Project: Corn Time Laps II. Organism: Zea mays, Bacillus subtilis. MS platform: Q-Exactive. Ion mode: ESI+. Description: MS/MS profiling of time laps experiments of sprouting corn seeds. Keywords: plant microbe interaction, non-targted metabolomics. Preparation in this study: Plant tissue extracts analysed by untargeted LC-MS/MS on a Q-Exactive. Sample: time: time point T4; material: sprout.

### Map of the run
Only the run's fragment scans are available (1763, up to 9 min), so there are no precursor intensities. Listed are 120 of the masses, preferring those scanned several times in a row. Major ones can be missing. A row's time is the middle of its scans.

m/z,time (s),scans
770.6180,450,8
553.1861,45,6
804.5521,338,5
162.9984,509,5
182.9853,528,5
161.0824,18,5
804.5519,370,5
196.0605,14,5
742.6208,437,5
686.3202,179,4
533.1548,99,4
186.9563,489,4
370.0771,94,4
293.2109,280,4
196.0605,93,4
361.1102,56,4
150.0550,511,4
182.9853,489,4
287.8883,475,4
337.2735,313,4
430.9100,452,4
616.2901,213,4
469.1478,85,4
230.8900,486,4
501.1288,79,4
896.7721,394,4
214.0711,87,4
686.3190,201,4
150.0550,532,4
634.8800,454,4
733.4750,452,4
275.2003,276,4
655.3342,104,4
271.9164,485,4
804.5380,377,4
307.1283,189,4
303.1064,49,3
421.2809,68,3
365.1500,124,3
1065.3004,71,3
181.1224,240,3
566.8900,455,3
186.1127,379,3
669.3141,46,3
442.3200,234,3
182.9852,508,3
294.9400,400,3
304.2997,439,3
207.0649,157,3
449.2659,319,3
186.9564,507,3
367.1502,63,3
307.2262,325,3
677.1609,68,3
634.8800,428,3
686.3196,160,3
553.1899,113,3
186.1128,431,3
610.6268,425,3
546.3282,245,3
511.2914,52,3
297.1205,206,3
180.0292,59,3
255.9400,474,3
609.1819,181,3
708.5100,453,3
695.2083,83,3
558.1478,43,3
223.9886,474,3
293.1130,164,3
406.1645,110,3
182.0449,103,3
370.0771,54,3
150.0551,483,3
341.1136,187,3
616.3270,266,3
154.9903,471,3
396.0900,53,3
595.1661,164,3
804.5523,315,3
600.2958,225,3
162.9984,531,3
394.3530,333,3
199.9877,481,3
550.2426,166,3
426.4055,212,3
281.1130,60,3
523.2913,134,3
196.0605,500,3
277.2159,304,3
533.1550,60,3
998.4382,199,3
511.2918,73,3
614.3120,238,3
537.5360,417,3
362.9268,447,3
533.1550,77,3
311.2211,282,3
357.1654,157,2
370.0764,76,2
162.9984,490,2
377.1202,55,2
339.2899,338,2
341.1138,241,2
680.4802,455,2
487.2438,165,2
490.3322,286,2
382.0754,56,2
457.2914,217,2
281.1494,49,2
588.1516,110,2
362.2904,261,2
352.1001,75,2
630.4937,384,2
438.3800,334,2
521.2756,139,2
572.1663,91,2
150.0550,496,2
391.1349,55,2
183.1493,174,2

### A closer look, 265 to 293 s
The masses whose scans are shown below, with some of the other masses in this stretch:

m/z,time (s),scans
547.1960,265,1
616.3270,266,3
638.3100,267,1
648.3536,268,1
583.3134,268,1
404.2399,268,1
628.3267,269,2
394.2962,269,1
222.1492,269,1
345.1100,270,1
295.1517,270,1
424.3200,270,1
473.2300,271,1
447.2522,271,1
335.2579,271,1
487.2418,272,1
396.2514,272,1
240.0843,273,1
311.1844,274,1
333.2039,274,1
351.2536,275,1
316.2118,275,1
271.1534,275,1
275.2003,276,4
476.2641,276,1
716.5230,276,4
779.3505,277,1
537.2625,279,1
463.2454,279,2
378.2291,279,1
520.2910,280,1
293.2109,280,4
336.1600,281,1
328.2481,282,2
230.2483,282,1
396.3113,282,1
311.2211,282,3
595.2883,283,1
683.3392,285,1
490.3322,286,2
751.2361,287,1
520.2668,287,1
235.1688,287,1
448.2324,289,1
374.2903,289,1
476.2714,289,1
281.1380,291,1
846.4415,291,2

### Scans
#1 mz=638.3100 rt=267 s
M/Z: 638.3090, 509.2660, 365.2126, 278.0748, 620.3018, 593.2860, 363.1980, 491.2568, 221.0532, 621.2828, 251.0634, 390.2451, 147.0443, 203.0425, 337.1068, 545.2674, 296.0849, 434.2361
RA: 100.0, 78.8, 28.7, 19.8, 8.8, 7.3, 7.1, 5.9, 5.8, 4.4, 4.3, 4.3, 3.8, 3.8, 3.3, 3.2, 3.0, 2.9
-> Neutral losses: H2O to 620.3018, C5H7NO3 to 509.2660. Tentative formulas, best first: C31H48N3O9S+ 0.38. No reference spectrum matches.

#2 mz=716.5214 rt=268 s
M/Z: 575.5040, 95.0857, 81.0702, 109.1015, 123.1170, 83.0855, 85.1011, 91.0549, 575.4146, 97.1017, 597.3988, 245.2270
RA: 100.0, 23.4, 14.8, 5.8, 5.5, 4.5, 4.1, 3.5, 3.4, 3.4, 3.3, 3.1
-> phosphatidylethanolamine; PE 34:2; C39H74NO8P; [M+H]+. Sum composition; the individual chains are not resolved.
Assigned peaks: 575.5040 C37H67O4+ loss of C2H8NO4P; 123.1170 C9H15+; 109.1015 C8H13+; 95.0857 C7H11+; 85.1011 C6H13+; 83.0855 C6H11+; 81.0702 C6H9+

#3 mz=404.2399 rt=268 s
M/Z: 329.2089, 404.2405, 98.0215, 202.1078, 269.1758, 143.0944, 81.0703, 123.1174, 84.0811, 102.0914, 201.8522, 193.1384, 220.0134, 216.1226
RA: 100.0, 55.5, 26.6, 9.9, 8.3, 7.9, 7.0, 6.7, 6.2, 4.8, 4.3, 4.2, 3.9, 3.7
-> Neutral losses: C2H5NO2 to 329.2089. Small ions: 123.1174 C9H15+, 84.0811 C5H10N+, 81.0703 C6H9+. Formula: undetermined. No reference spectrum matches.

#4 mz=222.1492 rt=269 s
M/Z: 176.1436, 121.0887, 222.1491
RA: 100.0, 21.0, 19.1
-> Composition C13H20NO2+; not identified further.
Assigned peaks: 222.1491 C13H20NO2+ (precursor); 176.1436 C12H18N+ loss of CH2O2; 121.0887 C8H11N+•

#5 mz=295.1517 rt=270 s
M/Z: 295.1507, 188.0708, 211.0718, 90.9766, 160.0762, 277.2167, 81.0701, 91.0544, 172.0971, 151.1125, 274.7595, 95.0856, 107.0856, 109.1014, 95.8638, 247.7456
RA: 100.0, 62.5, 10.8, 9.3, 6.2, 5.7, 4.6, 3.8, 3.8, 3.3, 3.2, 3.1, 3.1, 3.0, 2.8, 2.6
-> Best ion formula, uncertain: C14H24NaO5+. This ion alone may not settle the call.

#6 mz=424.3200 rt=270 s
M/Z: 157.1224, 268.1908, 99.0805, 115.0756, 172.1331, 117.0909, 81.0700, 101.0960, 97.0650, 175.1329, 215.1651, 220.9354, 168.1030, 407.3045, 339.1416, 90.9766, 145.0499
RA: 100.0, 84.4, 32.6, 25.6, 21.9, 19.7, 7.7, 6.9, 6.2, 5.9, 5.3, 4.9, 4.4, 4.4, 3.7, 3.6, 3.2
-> Small ions: 157.1224 C9H17O2+, 115.0756 C6H11O2+, 99.0805 C6H11O+, 97.0650 C6H9O+, 81.0700 C6H9+. Formula: undetermined. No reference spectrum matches.

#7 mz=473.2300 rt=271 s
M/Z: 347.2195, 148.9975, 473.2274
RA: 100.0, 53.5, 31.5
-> Best ion formula, uncertain: C21H39NaO8P+.
Ranked candidates for C21H39O8P [M+Na]+: CCC=CCCCCCCCC(=O)OC(COC(=O)CCC)COP(=O)(O)OCC (0.10); other (0.90)
Assigned peaks: 473.2274 C21H39NaO8P+ (precursor); 347.2195 C19H32NaO4+ loss of C2H7O4P; 148.9975 C2H7NaO4P+

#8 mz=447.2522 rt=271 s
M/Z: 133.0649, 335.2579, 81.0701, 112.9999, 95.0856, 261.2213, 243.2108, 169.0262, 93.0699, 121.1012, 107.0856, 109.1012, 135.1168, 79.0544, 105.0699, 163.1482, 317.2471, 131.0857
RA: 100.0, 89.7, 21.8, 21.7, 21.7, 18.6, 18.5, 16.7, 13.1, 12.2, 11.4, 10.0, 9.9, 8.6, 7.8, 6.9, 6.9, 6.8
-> Likely formula C22H39O7P ([M+H]+, ion C22H40O7P+). Likely class: Glycerophospholipids.
Ranked candidates for C22H39O7P [M+H]+: CCC=CCC=CCC=CCCCCCCCC(=O)OCC(O)COP(=O)(O)OC (in silico) (0.11); CCC=CCC=CCC=CCCCCCCCC(=O)OC(CO)COP(=O)(O)OC (in silico) (0.04); other (0.85)
Assigned peaks: 335.2579 C21H35O3+ loss of CH5O4P; 317.2471 C21H33O2+; 261.2213 C18H29O+ loss of C4H11O6P; 243.2108 C18H27+; 169.0262 C4H10O5P+; 163.1482 C12H19+; 135.1168 C10H15+; 133.0649 C9H9O+; 131.0857 C10H11+; 121.1012 C9H13+; 112.9999 CH6O4P+; 109.1012 C8H13+; 107.0856 C8H11+; 105.0699 C8H9+; 95.0856 C7H11+; 93.0699 C7H9+; 81.0701 C6H9+; 79.0544 C6H7+

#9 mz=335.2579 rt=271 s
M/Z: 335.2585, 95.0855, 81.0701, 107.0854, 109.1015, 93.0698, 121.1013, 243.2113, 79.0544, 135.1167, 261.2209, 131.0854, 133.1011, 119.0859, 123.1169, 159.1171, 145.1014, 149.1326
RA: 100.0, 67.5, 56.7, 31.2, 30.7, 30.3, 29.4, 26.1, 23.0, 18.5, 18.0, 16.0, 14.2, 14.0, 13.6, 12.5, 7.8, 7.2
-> Composition C21H35O3+; not identified further.
Assigned peaks: 335.2585 C21H35O3+ (precursor); 261.2209 C18H29O+ loss of C3H6O2; 243.2113 C18H27+ loss of C3H8O3; 159.1171 C12H15+ loss of C9H20O3; 149.1326 C11H17+ loss of C10H18O3; 145.1014 C11H13+ loss of C10H22O3; 135.1167 C10H15+; 133.1011 C10H13+; 131.0854 C10H11+; 123.1169 C9H15+; 121.1013 C9H13+; 119.0859 C9H11+; 109.1015 C8H13+; 107.0854 C8H11+; 95.0855 C7H11+; 93.0698 C7H9+; 81.0701 C6H9+; 79.0544 C6H7+

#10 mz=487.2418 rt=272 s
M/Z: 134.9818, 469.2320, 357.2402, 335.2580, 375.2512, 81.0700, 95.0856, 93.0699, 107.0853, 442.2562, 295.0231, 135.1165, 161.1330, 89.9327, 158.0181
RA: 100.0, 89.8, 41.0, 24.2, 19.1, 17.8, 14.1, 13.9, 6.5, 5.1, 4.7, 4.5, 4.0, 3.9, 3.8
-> Best ion formula, uncertain: C22H41NaO8P+.
Assigned peaks: 469.2320 C22H39NaO7P+ loss of H2O; 375.2512 C21H36NaO4+ loss of CH5O4P; 335.2580 C21H35O3+; 161.1330 C12H17+; 135.1165 C10H15+; 134.9818 CH5NaO4P+; 107.0853 C8H11+; 95.0856 C7H11+; 93.0699 C7H9+; 81.0700 C6H9+

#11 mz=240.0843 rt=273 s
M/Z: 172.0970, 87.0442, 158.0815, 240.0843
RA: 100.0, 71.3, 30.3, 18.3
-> Likely formula C9H15NO5 ([M+Na]+, ion C9H15NNaO5+). Likely class: Carboxylic acids and derivatives. This ion alone may not settle the call.
Assigned peaks: 240.0843 C9H15NNaO5+ (precursor); 172.0970 C8H14NO3+ loss of CHNaO2; 158.0815 C7H12NO3+ loss of C2H3NaO2; 87.0442 C4H7O2+ loss of C5H8NNaO3

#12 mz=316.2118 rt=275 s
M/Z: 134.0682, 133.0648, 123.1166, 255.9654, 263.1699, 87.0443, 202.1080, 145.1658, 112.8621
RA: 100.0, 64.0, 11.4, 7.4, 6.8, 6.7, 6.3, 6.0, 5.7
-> Small ions: 123.1166 C9H15+, 87.0443 C4H7O2+. Formula: undetermined. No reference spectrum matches.

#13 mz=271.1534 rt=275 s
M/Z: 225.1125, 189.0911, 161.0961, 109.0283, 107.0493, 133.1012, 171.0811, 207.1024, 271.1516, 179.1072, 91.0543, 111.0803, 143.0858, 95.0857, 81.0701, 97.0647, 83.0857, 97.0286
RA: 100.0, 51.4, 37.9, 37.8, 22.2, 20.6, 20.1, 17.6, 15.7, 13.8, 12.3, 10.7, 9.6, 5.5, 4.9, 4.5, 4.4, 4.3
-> Likely formula C14H22O5 ([M+H]+, ion C14H23O5+).
Assigned peaks: 271.1516 C14H23O5+ (precursor); 225.1125 C12H17O4+ loss of C2H6O; 207.1024 C12H15O3+; 189.0911 C12H13O2+; 179.1072 C11H15O2+ loss of C3H8O3; 171.0811 C12H11O+; 161.0961 C11H13O+; 143.0858 C11H11+; 133.1012 C10H13+ loss of C4H10O5; 111.0803 C7H11O+ loss of C7H12O4; 109.0283 C6H5O2+ loss of C8H18O3; 107.0493 C7H7O+ loss of C7H16O4; 97.0647 C6H9O+ loss of C8H14O4; 97.0286 C5H5O2+ loss of C9H18O3; 95.0857 C7H11+ loss of C7H12O5; 91.0543 C7H7+ loss of C7H16O5; 83.0857 C6H11+ loss of C8H12O5; 81.0701 C6H9+ loss of C8H14O5

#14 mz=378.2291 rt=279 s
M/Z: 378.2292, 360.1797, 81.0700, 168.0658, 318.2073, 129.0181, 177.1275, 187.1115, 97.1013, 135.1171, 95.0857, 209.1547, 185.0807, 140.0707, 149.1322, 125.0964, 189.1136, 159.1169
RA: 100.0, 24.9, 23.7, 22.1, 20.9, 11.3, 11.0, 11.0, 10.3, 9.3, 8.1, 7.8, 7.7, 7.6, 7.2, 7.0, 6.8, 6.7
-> Neutral losses: C2H4O2 to 318.2073. Small ions: 168.0658 C8H10NO3+, 159.1169 C12H15+, 149.1322 C11H17+, 140.0707 C7H10NO2+, 135.1171 C10H15+, 125.0964 C8H13O+, 97.1013 C7H13+, 95.0857 C7H11+, 81.0700 C6H9+. Formula: undetermined. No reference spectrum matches.

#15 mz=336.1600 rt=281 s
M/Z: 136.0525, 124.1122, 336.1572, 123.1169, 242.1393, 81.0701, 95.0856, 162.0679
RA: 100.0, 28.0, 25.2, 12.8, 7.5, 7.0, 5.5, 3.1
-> Formula only (level 4): ion C21H22NO3+; adduct uncertain.
Assigned peaks: 336.1572 C21H22NO3+ (precursor); 136.0525 C8H8O2+•; 124.1122 C8H14N+; 123.1169 C9H15+; 95.0856 C7H11+; 81.0701 C6H9+

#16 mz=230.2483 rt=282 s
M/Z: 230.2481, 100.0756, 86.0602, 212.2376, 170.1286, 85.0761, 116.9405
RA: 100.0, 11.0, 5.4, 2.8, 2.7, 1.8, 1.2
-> Best ion formula, uncertain: C14H32NO+.

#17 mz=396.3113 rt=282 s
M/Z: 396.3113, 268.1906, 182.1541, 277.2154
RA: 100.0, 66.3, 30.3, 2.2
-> Precursor ion composition C23H42NO4+; no structure assigned.
Assigned peaks: 396.3113 C23H42NO4+ (precursor); 268.1906 C15H26NO3+ loss of C8H16O; 182.1541 C11H20NO+

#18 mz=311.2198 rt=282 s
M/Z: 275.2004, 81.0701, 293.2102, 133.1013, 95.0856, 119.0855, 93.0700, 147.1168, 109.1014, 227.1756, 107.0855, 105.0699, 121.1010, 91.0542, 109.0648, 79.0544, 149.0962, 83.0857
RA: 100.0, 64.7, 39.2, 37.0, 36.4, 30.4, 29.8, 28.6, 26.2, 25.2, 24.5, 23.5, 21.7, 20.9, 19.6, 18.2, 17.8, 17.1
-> Composition C18H31O4+; not identified further. Likely class: Fatty Acyls.
Assigned peaks: 293.2102 C18H29O3+ loss of H2O; 275.2004 C18H27O2+ loss of 2 H2O; 149.0962 C10H13O+ loss of C8H18O3; 147.1168 C11H15+ loss of C7H16O4; 133.1013 C10H13+ loss of C8H18O4; 121.1010 C9H13+ loss of C9H18O4; 119.0855 C9H11+ loss of C9H20O4; 109.1014 C8H13+; 109.0648 C7H9O+; 107.0855 C8H11+; 105.0699 C8H9+; 95.0856 C7H11+; 93.0700 C7H9+; 91.0542 C7H7+; 83.0857 C6H11+; 81.0701 C6H9+; 79.0544 C6H7+

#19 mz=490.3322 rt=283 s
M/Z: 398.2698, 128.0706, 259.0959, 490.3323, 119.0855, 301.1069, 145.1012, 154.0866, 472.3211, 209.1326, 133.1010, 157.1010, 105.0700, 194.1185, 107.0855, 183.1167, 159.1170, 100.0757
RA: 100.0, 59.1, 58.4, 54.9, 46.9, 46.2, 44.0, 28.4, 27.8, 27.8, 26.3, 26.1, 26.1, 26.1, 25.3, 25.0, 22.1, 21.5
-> Neutral losses: H2O to 472.3211. Small ions: 159.1170 C12H15+, 157.1010 C12H13+, 154.0866 C8H12NO2+, 145.1012 C11H13+, 133.1010 C10H13+, 128.0706 C6H10NO2+, 119.0855 C9H11+, 107.0855 C8H11+, 105.0700 C8H9+, 100.0757 C5H10NO+. Formula: undetermined. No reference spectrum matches.

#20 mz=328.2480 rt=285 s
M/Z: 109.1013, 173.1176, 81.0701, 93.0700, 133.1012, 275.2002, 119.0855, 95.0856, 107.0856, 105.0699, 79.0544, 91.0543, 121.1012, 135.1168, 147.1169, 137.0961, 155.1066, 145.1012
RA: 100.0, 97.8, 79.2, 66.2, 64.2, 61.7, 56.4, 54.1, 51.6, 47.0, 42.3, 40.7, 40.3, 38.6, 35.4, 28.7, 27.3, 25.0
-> Composition C18H34NO4+; not identified further.
Assigned peaks: 275.2002 C18H27O2+ loss of 2 H2O + NH3; 173.1176 C9H17O3+ loss of C9H17NO; 155.1066 C9H15O2+ loss of C9H19NO2; 147.1169 C11H15+; 145.1012 C11H13+; 137.0961 C9H13O+ loss of C9H21NO3; 135.1168 C10H15+ loss of C8H19NO4; 133.1012 C10H13+; 121.1012 C9H13+; 119.0855 C9H11+; 109.1013 C8H13+; 107.0856 C8H11+; 105.0699 C8H9+; 95.0856 C7H11+; 93.0700 C7H9+; 91.0543 C7H7+; 81.0701 C6H9+; 79.0544 C6H7+

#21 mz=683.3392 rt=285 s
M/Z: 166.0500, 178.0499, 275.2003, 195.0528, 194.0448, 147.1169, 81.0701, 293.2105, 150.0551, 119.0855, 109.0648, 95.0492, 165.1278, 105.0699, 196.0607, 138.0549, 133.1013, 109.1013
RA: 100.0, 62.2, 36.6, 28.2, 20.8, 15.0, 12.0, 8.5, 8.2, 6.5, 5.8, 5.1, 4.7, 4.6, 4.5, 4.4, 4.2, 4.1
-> Small ions: 147.1169 C11H15+, 119.0855 C9H11+, 109.0648 C7H9O+, 95.0492 C6H7O+, 81.0701 C6H9+. Tentative formulas, best first: C33H51N2O13+ 0.13. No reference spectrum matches.

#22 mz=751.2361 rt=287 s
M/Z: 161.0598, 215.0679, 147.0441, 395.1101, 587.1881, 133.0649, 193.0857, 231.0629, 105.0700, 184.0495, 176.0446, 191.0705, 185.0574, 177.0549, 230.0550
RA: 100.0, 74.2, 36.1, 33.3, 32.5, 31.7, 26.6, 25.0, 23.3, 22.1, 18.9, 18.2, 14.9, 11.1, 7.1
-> Likely formula C40H40O13 ([M+Na]+, ion C40H40NaO13+).
Assigned peaks: 587.1881 C31H32NaO10+ loss of C9H8O3; 395.1101 C20H20NaO7+; 231.0629 C11H12NaO4+; 215.0679 C11H12NaO3+; 193.0857 C11H13O3+; 191.0705 C11H11O3+; 185.0574 C10H10NaO2+; 184.0495 C10H9NaO2+•; 177.0549 C10H9O3+; 176.0446 C8H9NaO3+•; 161.0598 C10H9O2+; 147.0441 C9H7O2+; 133.0649 C9H9O+; 105.0700 C8H9+

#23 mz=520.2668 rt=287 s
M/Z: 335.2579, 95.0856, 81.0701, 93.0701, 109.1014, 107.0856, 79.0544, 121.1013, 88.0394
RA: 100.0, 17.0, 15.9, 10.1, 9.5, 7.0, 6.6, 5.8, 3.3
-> Composition C24H43NO9P+; not identified further. Likely class: Glycerophospholipids.
Assigned peaks: 335.2579 C21H35O3+ loss of C3H8NO6P; 121.1013 C9H13+; 109.1014 C8H13+; 107.0856 C8H11+; 95.0856 C7H11+; 93.0701 C7H9+; 81.0701 C6H9+; 79.0544 C6H7+

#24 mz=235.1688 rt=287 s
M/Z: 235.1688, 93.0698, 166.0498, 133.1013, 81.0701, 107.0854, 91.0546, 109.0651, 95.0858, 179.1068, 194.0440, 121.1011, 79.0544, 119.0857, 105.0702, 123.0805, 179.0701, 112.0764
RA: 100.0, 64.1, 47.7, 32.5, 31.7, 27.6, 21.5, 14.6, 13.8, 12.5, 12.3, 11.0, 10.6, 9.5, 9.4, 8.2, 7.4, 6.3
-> Composition C15H23O2+; not identified further.
Assigned peaks: 235.1688 C15H23O2+ (precursor); 179.1068 C11H15O2+ loss of C4H8; 133.1013 C10H13+ loss of C5H10O2; 123.0805 C8H11O+ loss of C7H12O; 121.1011 C9H13+ loss of C6H10O2; 119.0857 C9H11+ loss of C6H12O2; 109.0651 C7H9O+ loss of C8H14O; 107.0854 C8H11+ loss of C7H12O2; 105.0702 C8H9+ loss of C7H14O2; 95.0858 C7H11+ loss of C8H12O2; 93.0698 C7H9+ loss of C8H14O2; 91.0546 C7H7+ loss of C8H16O2; 81.0701 C6H9+ loss of C9H14O2; 79.0544 C6H7+ loss of C9H16O2

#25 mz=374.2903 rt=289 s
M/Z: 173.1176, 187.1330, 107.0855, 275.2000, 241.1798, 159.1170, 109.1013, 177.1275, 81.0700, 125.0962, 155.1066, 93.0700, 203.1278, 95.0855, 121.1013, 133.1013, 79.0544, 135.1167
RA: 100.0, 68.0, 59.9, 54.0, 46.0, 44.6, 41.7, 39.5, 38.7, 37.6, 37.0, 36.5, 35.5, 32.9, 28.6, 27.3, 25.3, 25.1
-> Likely formula C20H36O5 ([M+NH4]+, ion C20H40NO5+).
Assigned peaks: 275.2000 C18H27O2+; 241.1798 C14H25O3+ loss of C6H15NO2; 203.1278 C10H19O4+ loss of C10H21NO; 187.1330 C10H19O3+ loss of C10H21NO2; 177.1275 C12H17O+; 173.1176 C9H17O3+; 159.1170 C12H15+; 155.1066 C9H15O2+; 135.1167 C10H15+; 133.1013 C10H13+; 125.0962 C8H13O+; 121.1013 C9H13+; 109.1013 C8H13+; 107.0855 C8H11+; 95.0855 C7H11+; 93.0700 C7H9+; 81.0700 C6H9+; 79.0544 C6H7+

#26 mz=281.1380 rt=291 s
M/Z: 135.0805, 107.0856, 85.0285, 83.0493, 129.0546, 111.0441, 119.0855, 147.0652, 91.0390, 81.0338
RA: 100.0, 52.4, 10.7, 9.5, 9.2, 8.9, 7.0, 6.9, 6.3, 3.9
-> Composition C15H21O5+; not identified further.
Ranked candidates for C15H22O6 [M+H-H2O]+: Cc1ccc(C2OC(CO)C(O)C(C(O)CO)O2)cc1C (0.09); Cc1ccc(C2OCC(O)C(C(O)C(O)CO)O2)c(C)c1 (0.05); other (0.86)
Assigned peaks: 147.0652 C6H11O4+ loss of C9H10O; 135.0805 C9H11O+ loss of C6H10O4; 129.0546 C6H9O3+ loss of C9H12O2; 119.0855 C9H11+ loss of C6H10O5; 111.0441 C6H7O2+ loss of C9H14O3; 107.0856 C8H11+ loss of C7H10O5; 91.0390 C3H7O3+ loss of C12H14O2; 85.0285 C4H5O2+ loss of C11H16O3; 83.0493 C5H7O+ loss of C10H14O4

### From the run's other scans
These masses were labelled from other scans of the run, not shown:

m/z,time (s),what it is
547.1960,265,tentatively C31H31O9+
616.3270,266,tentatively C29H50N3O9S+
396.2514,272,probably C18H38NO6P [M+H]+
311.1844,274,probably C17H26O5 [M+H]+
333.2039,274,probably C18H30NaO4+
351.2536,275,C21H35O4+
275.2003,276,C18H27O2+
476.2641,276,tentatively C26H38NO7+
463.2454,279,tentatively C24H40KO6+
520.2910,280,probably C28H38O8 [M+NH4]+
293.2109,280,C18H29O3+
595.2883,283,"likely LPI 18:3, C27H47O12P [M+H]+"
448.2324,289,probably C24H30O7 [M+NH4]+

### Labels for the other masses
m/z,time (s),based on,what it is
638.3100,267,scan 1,no label
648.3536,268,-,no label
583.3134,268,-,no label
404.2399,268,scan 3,no label
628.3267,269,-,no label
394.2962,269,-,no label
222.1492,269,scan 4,C13H20NO2+
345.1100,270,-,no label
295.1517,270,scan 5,tentatively C14H24NaO5+
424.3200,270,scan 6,no label
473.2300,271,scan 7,tentatively C21H39NaO8P+
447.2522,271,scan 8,probably C22H39O7P [M+H]+
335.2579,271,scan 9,C21H35O3+
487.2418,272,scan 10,tentatively C22H41NaO8P+
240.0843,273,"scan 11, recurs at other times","probably C9H15NO5 [M+Na]+ (perhaps background, or a peak's tail)"
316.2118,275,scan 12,no label
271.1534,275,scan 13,probably C14H22O5 [M+H]+
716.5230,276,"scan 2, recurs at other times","PE 34:2, C39H74NO8P [M+H]+ (perhaps background, or a peak's tail)"
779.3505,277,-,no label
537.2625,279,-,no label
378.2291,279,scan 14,no label
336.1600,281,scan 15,C21H22NO3+
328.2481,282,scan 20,C18H34NO4+
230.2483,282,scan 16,tentatively C14H32NO+
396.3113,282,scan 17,C23H42NO4+
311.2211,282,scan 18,C18H31O4+
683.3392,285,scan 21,no label
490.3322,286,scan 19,no label
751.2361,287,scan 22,probably C40H40O13 [M+Na]+
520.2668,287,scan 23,C24H43NO9P+
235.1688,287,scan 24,C15H23O2+
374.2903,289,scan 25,probably C20H36O5 [M+NH4]+
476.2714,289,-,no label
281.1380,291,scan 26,C15H21O5+
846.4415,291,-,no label